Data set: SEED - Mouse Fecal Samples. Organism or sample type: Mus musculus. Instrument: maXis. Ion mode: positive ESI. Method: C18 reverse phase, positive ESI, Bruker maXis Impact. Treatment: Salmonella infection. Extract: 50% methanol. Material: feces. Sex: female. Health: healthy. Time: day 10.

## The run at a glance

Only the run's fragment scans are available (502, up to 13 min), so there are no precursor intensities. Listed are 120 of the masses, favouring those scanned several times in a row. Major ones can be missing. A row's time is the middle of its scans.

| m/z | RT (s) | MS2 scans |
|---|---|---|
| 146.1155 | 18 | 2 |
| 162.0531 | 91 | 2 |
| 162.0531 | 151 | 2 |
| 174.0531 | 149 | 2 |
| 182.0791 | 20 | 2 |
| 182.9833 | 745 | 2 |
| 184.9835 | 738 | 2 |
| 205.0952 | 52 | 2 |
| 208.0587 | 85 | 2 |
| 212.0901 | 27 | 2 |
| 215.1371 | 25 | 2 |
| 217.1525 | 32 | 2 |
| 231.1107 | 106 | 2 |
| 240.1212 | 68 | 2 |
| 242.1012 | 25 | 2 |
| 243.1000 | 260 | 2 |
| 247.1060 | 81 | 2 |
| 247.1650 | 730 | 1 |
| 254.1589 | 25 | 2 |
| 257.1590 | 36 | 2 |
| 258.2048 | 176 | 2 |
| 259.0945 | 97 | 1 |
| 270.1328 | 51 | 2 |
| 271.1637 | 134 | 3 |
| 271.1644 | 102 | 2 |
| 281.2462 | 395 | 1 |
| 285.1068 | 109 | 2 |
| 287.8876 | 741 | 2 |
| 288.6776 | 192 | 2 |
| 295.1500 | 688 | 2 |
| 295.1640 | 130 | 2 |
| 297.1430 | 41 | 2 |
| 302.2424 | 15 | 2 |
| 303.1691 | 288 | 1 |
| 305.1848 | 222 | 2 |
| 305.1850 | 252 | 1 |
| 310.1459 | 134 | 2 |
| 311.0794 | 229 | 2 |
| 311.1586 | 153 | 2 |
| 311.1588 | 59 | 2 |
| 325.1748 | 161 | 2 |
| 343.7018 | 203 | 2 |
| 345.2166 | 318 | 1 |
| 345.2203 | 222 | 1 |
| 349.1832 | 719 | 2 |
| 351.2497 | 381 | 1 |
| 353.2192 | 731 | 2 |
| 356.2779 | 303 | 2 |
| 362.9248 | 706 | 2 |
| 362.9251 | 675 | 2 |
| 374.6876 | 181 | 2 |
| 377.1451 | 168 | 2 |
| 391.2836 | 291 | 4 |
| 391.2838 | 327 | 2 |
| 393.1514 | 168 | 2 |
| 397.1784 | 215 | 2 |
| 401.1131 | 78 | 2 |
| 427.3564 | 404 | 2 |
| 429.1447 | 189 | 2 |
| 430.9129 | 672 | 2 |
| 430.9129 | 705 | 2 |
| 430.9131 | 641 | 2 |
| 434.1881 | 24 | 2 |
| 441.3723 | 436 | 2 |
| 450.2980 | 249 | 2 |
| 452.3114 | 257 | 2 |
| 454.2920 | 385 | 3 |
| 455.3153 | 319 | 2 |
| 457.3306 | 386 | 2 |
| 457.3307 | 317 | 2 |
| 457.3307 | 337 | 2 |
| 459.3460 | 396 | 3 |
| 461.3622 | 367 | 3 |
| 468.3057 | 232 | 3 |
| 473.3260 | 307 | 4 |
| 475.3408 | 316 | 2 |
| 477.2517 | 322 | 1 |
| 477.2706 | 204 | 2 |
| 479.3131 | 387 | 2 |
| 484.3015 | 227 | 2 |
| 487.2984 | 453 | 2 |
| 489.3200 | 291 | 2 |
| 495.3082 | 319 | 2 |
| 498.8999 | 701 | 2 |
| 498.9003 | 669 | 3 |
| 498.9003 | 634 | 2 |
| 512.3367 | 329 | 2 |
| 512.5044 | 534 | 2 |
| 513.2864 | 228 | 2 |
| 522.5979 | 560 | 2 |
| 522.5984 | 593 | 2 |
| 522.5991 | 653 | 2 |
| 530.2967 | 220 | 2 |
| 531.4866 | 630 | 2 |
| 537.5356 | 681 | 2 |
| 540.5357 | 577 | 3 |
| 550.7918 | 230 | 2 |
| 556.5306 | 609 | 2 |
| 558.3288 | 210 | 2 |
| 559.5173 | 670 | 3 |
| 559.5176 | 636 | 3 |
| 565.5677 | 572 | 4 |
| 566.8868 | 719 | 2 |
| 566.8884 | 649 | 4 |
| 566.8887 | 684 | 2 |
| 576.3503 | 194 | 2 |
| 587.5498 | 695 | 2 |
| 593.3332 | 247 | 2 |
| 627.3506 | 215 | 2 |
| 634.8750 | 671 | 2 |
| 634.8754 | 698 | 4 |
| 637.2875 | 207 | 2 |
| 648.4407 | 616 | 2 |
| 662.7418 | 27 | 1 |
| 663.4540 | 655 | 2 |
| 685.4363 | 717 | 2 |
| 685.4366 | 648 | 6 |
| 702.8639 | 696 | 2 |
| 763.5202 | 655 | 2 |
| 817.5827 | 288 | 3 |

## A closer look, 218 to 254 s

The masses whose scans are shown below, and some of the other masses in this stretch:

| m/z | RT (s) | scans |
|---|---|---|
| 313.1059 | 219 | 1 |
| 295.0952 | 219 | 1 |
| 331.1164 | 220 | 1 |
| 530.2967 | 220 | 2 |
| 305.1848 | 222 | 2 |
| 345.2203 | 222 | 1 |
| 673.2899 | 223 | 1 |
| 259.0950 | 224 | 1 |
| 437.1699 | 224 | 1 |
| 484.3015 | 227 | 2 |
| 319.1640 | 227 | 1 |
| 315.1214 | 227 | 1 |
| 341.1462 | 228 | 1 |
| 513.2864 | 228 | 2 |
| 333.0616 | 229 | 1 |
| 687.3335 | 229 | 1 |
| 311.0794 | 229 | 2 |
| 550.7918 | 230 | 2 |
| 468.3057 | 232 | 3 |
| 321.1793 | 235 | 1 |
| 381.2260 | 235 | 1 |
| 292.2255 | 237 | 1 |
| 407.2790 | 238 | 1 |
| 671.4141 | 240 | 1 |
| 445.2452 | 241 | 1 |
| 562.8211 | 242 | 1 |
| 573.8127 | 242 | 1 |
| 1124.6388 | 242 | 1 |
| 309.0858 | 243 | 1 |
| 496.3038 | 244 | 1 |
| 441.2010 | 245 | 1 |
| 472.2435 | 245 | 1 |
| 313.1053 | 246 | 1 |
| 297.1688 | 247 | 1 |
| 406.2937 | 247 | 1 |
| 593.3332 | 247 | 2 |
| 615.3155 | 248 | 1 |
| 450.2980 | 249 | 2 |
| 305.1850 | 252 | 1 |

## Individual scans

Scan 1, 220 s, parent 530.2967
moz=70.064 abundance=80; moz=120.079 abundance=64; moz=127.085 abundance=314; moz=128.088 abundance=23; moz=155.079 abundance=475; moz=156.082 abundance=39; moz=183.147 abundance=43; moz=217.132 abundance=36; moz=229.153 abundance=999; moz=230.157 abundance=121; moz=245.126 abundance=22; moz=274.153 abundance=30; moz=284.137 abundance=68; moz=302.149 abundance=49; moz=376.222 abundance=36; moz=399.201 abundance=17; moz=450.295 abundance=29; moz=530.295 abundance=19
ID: Likely formula C27H39N5O6 ([M+H]+, ion C27H40N5O6+). Confidence 1.00. Class: Polypeptides.
Candidates for C27H39N5O6 [M+H]+, with the chance of each: CCC(C)C(NC(=O)C1CCCN1C(=O)C(Cc1ccccc1)NC(=O)C1CCCN1C(=O)CN)C(=O)O, p=0.49; CC(C)CC(NC(=O)C1CCCN1C(=O)C(Cc1ccccc1)NC(=O)C1CCCN1C(=O)CN)C(=O)O, p=0.21; other, p=0.30
Peaks: 530.295 = precursor; 284.137 = C16H18N3O2+; 229.153 = C11H21N2O3+; 183.147 = C10H19N2O+; 155.079 = C7H11N2O2+; 127.085 = C6H11N2O+; 120.079 = C8H10N+; 70.064 = C4H8N+

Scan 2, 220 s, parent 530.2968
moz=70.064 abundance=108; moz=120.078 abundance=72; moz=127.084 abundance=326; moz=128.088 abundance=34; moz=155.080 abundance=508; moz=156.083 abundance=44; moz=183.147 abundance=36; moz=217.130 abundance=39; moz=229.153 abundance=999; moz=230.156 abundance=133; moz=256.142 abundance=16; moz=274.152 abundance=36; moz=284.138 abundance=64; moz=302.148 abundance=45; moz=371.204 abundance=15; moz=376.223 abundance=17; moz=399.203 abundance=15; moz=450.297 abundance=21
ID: Likely formula C27H39N5O6 ([M+H]+, ion C27H40N5O6+). Confidence 1.00. Class: Polypeptides.
Candidates for C27H39N5O6 [M+H]+, with the chance of each: CCC(C)C(NC(=O)C1CCCN1C(=O)C(Cc1ccccc1)NC(=O)C1CCCN1C(=O)CN)C(=O)O, p=0.49; CC(C)CC(NC(=O)C1CCCN1C(=O)C(Cc1ccccc1)NC(=O)C1CCCN1C(=O)CN)C(=O)O, p=0.21; other, p=0.30
Peaks: 302.148 = C16H20N3O3+; 229.153 = C11H21N2O3+; 155.080 = C7H11N2O2+; 127.084 = C6H11N2O+; 120.078 = C8H10N+; 70.064 = C4H8N+

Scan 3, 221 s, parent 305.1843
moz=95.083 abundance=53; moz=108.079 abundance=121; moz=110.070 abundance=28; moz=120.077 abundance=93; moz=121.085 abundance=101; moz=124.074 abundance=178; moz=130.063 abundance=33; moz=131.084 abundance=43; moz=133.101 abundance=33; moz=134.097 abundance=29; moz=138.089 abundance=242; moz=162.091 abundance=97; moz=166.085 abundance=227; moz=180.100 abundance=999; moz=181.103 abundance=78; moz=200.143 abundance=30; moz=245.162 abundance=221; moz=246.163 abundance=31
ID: The ion is C17H25N2O3+. Confidence 0.98.
Peaks: 245.162 = C15H21N2O+; 180.100 = C10H14NO2+; 166.085 = C9H12NO2+; 162.091 = C10H12NO+; 138.089 = C8H12NO+; 131.084 = C10H11+; 124.074 = C7H10NO+; 121.085 = C5H13O3+; 108.079 = C7H10N+

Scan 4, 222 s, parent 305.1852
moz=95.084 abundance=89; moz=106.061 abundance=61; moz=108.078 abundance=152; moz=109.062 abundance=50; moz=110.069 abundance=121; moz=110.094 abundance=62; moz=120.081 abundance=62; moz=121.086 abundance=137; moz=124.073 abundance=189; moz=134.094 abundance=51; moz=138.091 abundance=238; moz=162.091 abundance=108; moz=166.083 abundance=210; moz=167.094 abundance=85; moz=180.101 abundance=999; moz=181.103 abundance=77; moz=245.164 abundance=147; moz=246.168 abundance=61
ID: The ion is C17H25N2O3+. Confidence 0.98.
Peaks: 245.164 = C15H21N2O+; 180.101 = C10H14NO2+; 166.083 = C9H12NO2+; 162.091 = C10H12NO+; 138.091 = C8H12NO+; 134.094 = C9H12N+; 121.086 = C5H13O3+; 120.081 = C8H10N+; 109.062 = C7H9O+; 95.084 = C7H11+

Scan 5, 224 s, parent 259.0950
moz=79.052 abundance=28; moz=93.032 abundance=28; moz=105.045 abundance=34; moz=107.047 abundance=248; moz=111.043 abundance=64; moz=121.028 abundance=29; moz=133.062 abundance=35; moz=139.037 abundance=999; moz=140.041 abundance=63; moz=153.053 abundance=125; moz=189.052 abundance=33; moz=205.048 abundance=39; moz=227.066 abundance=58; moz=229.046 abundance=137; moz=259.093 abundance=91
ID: Likely formula C15H14O4 ([M+H]+, ion C15H15O4+). Confidence 0.88.
Candidates for C15H14O4 [M+H]+, with the chance of each: Apigeniflavan, Oc1ccc(C2CCc3c(O)cc(O)cc3O2)cc1, p=0.13; 5'-Hydroxyequol, Oc1ccc(C2COc3cc(O)cc(O)c3C2)cc1, p=0.11; other, p=0.76
Peaks: 259.093 = precursor; 229.046 = C13H9O4+; 227.066 = C14H11O3+; 153.053 = C8H9O3+; 139.037 = C7H7O3+; 111.043 = C6H7O2+

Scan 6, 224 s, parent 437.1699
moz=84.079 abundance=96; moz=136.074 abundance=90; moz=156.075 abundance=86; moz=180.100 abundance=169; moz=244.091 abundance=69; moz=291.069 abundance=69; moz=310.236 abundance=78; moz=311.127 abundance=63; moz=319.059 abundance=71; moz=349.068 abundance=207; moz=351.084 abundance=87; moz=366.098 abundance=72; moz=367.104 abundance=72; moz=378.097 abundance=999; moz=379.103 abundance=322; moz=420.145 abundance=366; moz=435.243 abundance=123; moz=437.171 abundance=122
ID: By mass alone: 84.079 C5H10N+. Candidate ion formulas, none certain: C24H26ClN4O2+ 0.29; C21H29N2O6S+ 0.16.

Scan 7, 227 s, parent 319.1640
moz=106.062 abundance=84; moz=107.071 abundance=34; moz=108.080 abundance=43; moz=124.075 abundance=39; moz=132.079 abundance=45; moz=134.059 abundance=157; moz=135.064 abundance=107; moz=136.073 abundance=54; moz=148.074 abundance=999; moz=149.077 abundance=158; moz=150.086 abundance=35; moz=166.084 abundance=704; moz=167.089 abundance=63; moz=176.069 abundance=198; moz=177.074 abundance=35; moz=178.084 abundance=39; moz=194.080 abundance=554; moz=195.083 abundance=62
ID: Likely formula C17H22N2O4 ([M+H]+, ion C17H23N2O4+). Confidence 0.87.
Peaks: 194.080 = C10H12NO3+; 176.069 = C10H10NO2+; 166.084 = C9H12NO2+; 148.074 = C9H10NO+; 136.073 = C8H10NO+; 135.064 = C5H11O4+; 134.059 = C8H8NO+; 132.079 = C9H10N+; 108.080 = C7H10N+

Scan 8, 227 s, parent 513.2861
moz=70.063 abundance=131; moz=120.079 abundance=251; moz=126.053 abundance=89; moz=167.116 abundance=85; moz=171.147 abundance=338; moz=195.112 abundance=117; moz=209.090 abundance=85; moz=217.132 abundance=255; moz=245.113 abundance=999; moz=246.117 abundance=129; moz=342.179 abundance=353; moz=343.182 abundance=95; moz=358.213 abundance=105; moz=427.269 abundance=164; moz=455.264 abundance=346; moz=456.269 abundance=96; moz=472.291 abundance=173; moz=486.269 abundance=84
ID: By mass alone: 70.063 C4H8N+.

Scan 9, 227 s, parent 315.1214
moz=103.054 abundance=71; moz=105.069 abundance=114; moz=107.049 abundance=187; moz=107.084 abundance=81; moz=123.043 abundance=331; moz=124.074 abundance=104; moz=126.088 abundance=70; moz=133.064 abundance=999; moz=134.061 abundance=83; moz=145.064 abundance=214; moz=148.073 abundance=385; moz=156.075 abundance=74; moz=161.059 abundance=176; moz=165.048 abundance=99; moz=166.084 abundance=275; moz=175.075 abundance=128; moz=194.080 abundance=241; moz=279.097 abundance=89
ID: Likely formula C18H18O5 ([M+H]+, ion C18H19O5+). Confidence 0.81.
Peaks: 279.097 = C18H15O3+; 161.059 = C10H9O2+; 145.064 = C10H9O+; 133.064 = C9H9O+; 123.043 = C7H7O2+; 107.084 = C8H11+; 107.049 = C7H7O+; 105.069 = C8H9+; 103.054 = C8H7+

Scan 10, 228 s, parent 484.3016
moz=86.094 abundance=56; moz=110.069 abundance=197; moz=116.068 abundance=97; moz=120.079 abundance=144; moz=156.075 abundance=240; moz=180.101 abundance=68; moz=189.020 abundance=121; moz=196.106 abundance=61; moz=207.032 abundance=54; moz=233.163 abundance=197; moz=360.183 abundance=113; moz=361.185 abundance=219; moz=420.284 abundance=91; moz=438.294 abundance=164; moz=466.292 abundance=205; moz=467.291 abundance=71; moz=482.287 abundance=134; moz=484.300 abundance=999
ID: Best ion formula, uncertain: C24H42N3O7+. A better scan would help confirm this. Confidence 0.69.
Peaks: 484.300 = precursor; 438.294 = C23H40N3O5+; 420.284 = C23H38N3O4+; 233.163 = C14H21N2O+; 196.106 = C9H14N3O2+; 180.101 = C10H14NO2+; 156.075 = C6H10N3O2+; 120.079 = C8H10N+; 116.068 = C5H10NO2+; 110.069 = C5H8N3+

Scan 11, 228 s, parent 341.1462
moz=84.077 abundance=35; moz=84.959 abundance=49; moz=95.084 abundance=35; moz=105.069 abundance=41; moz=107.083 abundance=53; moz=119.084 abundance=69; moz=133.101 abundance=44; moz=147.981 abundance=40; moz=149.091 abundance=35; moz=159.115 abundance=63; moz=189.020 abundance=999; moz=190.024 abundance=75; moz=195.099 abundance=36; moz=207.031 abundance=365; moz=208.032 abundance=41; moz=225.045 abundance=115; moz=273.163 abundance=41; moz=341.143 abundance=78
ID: Comes out with scan 7, and the two masses fit one molecule, C17H22N2O4, as [M+H]+ there and [M+Na]+ here. So this ion is probably C17H22N2NaO4+.

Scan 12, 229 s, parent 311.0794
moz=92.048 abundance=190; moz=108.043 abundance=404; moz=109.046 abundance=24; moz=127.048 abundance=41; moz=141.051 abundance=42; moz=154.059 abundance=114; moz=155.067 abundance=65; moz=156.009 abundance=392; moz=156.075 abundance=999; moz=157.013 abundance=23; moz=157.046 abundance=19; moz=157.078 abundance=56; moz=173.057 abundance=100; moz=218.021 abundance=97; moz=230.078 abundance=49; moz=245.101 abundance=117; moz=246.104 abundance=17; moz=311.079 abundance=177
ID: [M+H]+ of C12H14N4O4S, probably Sulfadimethoxine, COc1cc(NS(=O)(=O)c2ccc(N)cc2)nc(OC)n1. Confidence 0.79. Class: Benzene and substituted derivatives.
Candidates for C12H14N4O4S [M+H]+, with the chance of each: Sulfadimethoxine, COc1cc(NS(=O)(=O)c2ccc(N)cc2)nc(OC)n1, p=0.79; sulphamoprine, COc1cc(OC)nc(NS(=O)(=O)c2ccc(N)cc2)n1, p=0.09; Sulfadoxine, COc1ncnc(NS(=O)(=O)c2ccc(N)cc2)c1OC, p=0.05; other, p=0.07
Peaks: 311.079 = precursor; 245.101 = C12H13N4O2+; 218.021 = C6H8N3O4S+; 156.075 = C6H10N3O2+; 156.009 = C6H6NO2S+; 154.059 = C6H8N3O2+; 127.048 = C5H7N2O2+; 108.043 = C6H6NO+; 92.048 = C6H6N+

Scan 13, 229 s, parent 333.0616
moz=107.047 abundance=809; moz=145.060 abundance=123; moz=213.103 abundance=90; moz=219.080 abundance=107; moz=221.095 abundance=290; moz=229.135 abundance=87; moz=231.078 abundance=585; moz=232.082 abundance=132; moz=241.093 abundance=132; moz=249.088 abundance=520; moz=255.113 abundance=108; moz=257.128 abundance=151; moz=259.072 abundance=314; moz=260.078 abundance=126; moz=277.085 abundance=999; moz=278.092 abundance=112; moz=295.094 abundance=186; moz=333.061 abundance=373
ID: Elutes with scan 12, and together they fit one molecule, C12H14N4O4S, as [M+H]+ there and [M+Na]+ here. So this ion is probably C12H14N4NaO4S+.

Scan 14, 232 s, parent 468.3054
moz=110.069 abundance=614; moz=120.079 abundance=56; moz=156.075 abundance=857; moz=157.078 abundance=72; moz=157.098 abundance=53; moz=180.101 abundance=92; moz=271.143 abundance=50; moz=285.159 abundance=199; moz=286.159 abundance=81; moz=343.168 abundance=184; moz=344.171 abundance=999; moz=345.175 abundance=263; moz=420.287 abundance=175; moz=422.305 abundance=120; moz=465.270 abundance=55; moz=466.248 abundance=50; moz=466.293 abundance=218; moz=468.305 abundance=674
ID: Best ion formula, uncertain: C24H42N3O6+.

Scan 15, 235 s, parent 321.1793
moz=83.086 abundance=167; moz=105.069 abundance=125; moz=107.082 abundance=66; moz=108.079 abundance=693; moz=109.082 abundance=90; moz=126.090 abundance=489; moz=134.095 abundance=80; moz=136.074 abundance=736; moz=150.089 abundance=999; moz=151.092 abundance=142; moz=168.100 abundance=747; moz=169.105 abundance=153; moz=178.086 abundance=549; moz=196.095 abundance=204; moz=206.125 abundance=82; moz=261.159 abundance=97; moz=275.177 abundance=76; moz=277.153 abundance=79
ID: Likely formula C17H24N2O4 ([M+H]+, ion C17H25N2O4+). Confidence 0.88.
Peaks: 277.153 = C15H21N2O3+; 196.095 = C10H14NO3+; 178.086 = C10H12NO2+; 168.100 = C9H14NO2+; 150.089 = C9H12NO+; 136.074 = C8H10NO+; 134.095 = C9H12N+; 126.090 = C7H12NO+; 108.079 = C7H10N+; 105.069 = C8H9+

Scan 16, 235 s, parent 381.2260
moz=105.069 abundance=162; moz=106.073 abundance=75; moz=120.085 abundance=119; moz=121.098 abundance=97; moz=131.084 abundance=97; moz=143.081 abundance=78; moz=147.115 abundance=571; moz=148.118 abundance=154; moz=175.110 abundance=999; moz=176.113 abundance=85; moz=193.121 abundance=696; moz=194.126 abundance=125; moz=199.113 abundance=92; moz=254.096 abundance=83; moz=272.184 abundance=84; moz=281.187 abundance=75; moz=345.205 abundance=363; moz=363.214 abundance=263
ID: The ion is C21H33O6+. Confidence 0.99.
Peaks: 363.214 = C21H31O5+; 345.205 = C21H29O4+; 281.187 = C20H25O+; 193.121 = C12H17O2+; 175.110 = C12H15O+; 147.115 = C11H15+; 131.084 = C10H11+; 105.069 = C8H9+

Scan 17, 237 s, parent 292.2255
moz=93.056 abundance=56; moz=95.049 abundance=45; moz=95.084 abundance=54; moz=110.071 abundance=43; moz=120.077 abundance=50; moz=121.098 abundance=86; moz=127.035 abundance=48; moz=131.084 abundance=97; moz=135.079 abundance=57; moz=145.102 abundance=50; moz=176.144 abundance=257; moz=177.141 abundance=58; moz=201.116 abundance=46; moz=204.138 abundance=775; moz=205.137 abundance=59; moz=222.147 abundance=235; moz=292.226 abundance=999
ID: The ion is C18H30NO2+. Confidence 0.99.
Peaks: 292.226 = precursor; 222.147 = C13H20NO2+; 204.138 = C13H18NO+; 135.079 = C9H11O+; 131.084 = C10H11+; 95.084 = C7H11+; 95.049 = C6H7O+

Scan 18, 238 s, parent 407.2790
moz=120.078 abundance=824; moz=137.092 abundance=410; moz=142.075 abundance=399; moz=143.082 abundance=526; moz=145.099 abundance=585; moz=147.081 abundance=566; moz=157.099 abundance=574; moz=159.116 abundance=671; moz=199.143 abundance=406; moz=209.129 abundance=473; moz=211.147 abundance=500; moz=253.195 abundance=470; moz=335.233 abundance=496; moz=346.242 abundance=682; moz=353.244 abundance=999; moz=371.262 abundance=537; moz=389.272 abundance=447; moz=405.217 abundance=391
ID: The ion is C24H39O5+.

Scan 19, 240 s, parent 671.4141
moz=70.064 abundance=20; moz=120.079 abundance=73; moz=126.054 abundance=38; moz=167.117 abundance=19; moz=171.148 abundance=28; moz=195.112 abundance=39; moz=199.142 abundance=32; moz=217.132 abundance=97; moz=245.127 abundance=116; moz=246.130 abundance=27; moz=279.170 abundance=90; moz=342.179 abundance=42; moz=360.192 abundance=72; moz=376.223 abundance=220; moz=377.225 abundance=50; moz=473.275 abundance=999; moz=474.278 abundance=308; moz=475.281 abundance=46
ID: Tentatively CC(C)CC(NC(=O)C(Cc1ccccc1)NC(=O)C1CCCN1C(=O)C1CCCN1C(=O)C(NC(=O)C(N)C(C)C)C(C)C)C(=O)O or a related isomer (C35H54N6O7, [M+H]+). Confidence 0.58. Class: Polypeptides.
Peaks: 473.275 = C25H37N4O5+; 376.223 = C25H30NO2+; 360.192 = C24H26NO2+; 245.127 = C14H17N2O2+; 217.132 = C13H17N2O+; 120.079 = C8H10N+

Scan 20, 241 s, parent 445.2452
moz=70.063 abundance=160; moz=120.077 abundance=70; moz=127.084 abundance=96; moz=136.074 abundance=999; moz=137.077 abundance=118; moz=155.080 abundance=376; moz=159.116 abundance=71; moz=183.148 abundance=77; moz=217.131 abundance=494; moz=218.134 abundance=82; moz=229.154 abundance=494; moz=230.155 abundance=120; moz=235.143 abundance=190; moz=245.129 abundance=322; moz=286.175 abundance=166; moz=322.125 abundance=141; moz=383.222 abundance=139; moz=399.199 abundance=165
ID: Mass differences fit C2H6O to 399.199. By mass alone: 159.116 C12H15+.

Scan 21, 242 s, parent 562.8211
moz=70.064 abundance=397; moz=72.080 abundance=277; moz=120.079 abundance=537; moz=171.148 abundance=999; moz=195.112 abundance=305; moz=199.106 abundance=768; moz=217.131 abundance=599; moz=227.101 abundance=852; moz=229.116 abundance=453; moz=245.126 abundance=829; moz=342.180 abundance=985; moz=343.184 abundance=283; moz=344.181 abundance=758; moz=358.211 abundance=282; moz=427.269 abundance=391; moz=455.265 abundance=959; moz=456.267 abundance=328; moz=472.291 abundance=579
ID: By mass alone: 72.080 C4H10N+, 70.064 C4H8N+. Possible markers: 70.064 (proline immonium).

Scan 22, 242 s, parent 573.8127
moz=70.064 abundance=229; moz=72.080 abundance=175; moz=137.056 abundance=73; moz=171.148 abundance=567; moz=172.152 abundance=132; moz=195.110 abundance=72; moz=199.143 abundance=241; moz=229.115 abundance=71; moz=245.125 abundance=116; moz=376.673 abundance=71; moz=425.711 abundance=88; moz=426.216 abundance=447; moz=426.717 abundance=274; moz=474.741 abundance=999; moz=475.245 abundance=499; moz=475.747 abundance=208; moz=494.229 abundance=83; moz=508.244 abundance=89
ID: By mass alone: 72.080 C4H10N+, 70.064 C4H8N+. Possible markers: 70.064 (proline immonium).

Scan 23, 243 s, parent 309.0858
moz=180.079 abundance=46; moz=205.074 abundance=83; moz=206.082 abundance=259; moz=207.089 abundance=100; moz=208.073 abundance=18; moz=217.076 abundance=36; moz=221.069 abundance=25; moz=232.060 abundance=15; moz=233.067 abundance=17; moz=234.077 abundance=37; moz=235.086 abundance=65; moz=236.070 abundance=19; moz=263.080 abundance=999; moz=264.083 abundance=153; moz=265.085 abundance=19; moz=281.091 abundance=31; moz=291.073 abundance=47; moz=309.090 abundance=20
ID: [M+H]+ of C17H12N2O4, probably Flazin, O=C(O)c1cc2c([nH]c3ccccc32)c(-c2ccc(CO)o2)n1. Confidence 0.81. Class: Harmala alkaloids.
Candidates for C17H12N2O4 [M+H]+, with the chance of each: Flazin, O=C(O)c1cc2c([nH]c3ccccc32)c(-c2ccc(CO)o2)n1, p=0.81; other, p=0.19
Peaks: 291.073 = C17H11N2O3+; 263.080 = C16H11N2O2+; 235.086 = C15H11N2O+; 207.089 = C14H11N2+; 205.074 = C14H9N2+; 180.079 = C13H10N+

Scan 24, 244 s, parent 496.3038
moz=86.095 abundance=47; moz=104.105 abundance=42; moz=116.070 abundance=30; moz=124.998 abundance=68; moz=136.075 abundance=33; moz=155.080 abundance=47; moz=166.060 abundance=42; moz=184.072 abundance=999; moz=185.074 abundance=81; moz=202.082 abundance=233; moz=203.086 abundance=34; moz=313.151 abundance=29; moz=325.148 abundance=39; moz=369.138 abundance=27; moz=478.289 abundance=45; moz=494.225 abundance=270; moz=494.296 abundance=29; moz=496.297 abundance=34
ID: A weak lead: PC 15:0, C23H46NO8P, [M+H]+. Confidence 0.90.
Peaks: 496.297 = precursor; 478.289 = C23H45NO7P+; 202.082 = C5H17NO5P+; 184.072 = C5H15NO4P+; 166.060 = C5H13NO3P+; 124.998 = C2H6O4P+; 104.105 = C5H14NO+; 86.095 = C5H12N+

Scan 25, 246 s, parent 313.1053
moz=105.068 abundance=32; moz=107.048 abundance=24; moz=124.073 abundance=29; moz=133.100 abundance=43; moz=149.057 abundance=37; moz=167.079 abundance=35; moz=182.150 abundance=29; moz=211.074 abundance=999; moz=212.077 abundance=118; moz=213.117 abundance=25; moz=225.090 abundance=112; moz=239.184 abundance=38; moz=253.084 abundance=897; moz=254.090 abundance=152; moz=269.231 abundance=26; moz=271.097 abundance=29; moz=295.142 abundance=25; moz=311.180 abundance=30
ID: The ion is C18H17O5+. Confidence 0.98.
Peaks: 253.084 = C16H13O3+; 225.090 = C15H13O2+; 211.074 = C14H11O2+; 133.100 = C10H13+

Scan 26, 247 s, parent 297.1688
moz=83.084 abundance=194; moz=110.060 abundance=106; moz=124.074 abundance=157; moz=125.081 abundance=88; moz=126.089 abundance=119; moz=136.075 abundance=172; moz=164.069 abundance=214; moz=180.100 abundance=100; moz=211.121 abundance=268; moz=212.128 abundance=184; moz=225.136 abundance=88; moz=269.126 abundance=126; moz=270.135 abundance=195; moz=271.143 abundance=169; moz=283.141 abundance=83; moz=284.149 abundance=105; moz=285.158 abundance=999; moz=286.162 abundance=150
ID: By mass alone: 83.084 C6H11+.

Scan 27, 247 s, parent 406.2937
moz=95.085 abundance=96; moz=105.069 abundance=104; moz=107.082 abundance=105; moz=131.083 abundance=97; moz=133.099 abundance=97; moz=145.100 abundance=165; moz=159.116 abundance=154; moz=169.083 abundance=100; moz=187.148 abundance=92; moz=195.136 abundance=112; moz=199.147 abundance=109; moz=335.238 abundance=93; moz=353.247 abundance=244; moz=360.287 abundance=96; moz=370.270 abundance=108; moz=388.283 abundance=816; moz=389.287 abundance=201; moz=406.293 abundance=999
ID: The ion is C24H40NO4+. Confidence 0.93.
Peaks: 406.293 = precursor; 388.283 = C24H38NO3+; 370.270 = C24H36NO2+; 360.287 = C23H38NO2+; 353.247 = C24H33O2+; 199.147 = C15H19+; 195.136 = C12H19O2+; 169.083 = C9H13O3+; 159.116 = C12H15+; 145.100 = C11H13+; 133.099 = C10H13+; 131.083 = C10H11+; 105.069 = C8H9+; 95.085 = C7H11+

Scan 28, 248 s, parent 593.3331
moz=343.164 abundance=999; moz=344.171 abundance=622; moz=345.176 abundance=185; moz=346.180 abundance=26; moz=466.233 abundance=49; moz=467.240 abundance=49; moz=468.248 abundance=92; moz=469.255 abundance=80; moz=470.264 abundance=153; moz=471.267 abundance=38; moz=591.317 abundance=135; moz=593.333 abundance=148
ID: Likely formula C33H44N4O6 ([M+H]+, ion C33H45N4O6+). Confidence 0.88. Class: Tetrapyrroles and derivatives.
Candidates for C33H44N4O6 [M+H]+, with the chance of each: CCC1=C(C)C(=O)NC1CC1=NC(=Cc2[nH]c(CC3NC(=O)C(CC)C3C)c(C)c2CCC(=O)O)C(CCC(=O)O)=C1C (in silico), p=0.12; CCC=C(C)C(Cc1[nH]c(C=C2N=C(CC3NC(=O)C(C)=C3CC)C(C)=C2CCC(=O)O)c(CCC(=O)O)c1C)NC=O, p=0.04; other, p=0.84
Peaks: 593.333 = precursor; 469.255 = C28H37O6+; 467.240 = C28H35O6+; 466.233 = C31H32NO3+; 344.171 = C22H22N3O+

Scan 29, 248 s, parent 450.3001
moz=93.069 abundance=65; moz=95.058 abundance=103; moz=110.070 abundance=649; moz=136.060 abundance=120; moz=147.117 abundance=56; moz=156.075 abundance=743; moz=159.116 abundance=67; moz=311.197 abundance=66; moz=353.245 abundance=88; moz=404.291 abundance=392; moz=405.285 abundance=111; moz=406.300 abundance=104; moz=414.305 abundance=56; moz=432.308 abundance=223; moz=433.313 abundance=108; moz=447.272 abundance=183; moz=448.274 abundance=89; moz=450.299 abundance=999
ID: Mass differences fit CH2O2 to 404.291. By mass alone: 159.116 C12H15+, 93.069 C7H9+.

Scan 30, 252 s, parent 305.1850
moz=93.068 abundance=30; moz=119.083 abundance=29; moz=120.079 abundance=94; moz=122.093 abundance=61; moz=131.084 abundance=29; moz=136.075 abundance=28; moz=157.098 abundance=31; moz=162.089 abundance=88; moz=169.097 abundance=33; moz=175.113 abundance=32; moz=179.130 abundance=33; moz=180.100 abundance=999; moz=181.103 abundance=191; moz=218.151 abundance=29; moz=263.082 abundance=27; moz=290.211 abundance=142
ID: Candidate ion formulas, none certain: C17H25N2O3+ 0.58. If right, neutral C17H24N2O3, [M+H]+. If C17H25N2O3+: assigned product ions: 180.100 C10H14NO2+, 162.089 C10H12NO+, 120.079 C8H10N+.

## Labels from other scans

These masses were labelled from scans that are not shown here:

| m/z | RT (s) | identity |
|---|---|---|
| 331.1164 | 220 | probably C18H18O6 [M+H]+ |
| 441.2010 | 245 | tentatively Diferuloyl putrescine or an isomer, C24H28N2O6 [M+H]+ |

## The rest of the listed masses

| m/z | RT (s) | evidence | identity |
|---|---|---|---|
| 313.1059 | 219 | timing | probably [M+H-H2O]+ of the molecule that gives 331.1164 (C18H18O6) |
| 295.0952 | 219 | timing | probably [M+H-2H2O]+ of the molecule that gives 331.1164 (C18H18O6) |
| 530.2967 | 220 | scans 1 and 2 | probably C27H39N5O6 [M+H]+ |
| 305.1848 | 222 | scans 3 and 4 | C17H25N2O3+ |
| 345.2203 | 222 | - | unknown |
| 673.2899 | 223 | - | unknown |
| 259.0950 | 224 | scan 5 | probably C15H14O4 [M+H]+ |
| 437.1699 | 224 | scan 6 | unknown |
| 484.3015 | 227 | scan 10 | tentatively C24H42N3O7+ |
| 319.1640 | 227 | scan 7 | probably C17H22N2O4 [M+H]+ |
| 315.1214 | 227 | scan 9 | probably C18H18O5 [M+H]+ |
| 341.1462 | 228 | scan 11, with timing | probably [M+Na]+ of the molecule that gives 319.1640 (C17H22N2O4) |
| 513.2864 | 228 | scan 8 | unknown |
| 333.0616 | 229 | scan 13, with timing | probably [M+Na]+ of the molecule that gives 311.0794 (likely Sulfadimethoxine), often an added standard |
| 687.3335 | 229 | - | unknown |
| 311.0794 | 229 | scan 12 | likely Sulfadimethoxine, C12H14N4O4S [M+H]+, often an added standard |
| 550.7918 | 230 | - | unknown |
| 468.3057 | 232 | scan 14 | tentatively C24H42N3O6+ |
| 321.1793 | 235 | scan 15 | probably C17H24N2O4 [M+H]+ |
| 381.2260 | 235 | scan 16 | C21H33O6+ |
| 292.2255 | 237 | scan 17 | C18H30NO2+ |
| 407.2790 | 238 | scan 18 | probably C24H39O5+ |
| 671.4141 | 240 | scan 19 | tentatively CC(C)CC(NC(=O)C(Cc1ccccc1)NC(=O)C1CCCN1C(=O)C1CCCN1C(=O)C(NC(=O)C(N)C(C)C)C(C)C)C(=O)O or an isomer, C35H54N6O7 [M+H]+ |
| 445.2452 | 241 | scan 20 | unknown |
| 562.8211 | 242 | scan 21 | unknown |
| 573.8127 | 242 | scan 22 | unknown |
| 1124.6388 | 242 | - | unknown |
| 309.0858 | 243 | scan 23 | likely Flazin, C17H12N2O4 [M+H]+ |
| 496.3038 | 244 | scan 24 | tentatively PC 15:0, C23H46NO8P [M+H]+ |
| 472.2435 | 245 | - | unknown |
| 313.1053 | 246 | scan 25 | C18H17O5+ |
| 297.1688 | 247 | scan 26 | unknown |
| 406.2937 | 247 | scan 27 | C24H40NO4+ |
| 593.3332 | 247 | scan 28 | probably C33H44N4O6 [M+H]+ |
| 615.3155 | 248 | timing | probably [M+Na]+ of the molecule that gives 593.3332 (C33H44N4O6) |
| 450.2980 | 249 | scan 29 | unknown |
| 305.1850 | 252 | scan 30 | unknown |

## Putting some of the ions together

- At 220 s, 3 masses probably come from one molecule, C18H18O6: 331.1164 [M+H]+, 313.1059 [M+H-H2O]+ and 295.0952 [M+H-2H2O]+.
- At 227 s, 2 masses probably come from one molecule, C17H22N2O4: 319.1640 [M+H]+ and 341.1462 [M+Na]+.
- At 229 s, 2 masses probably come from one molecule, likely Sulfadimethoxine (C12H14N4O4S), often an added standard: 311.0794 [M+H]+ and 333.0616 [M+Na]+.
- At 247 s, 2 masses probably come from one molecule, C33H44N4O6: 593.3332 [M+H]+ and 615.3155 [M+Na]+.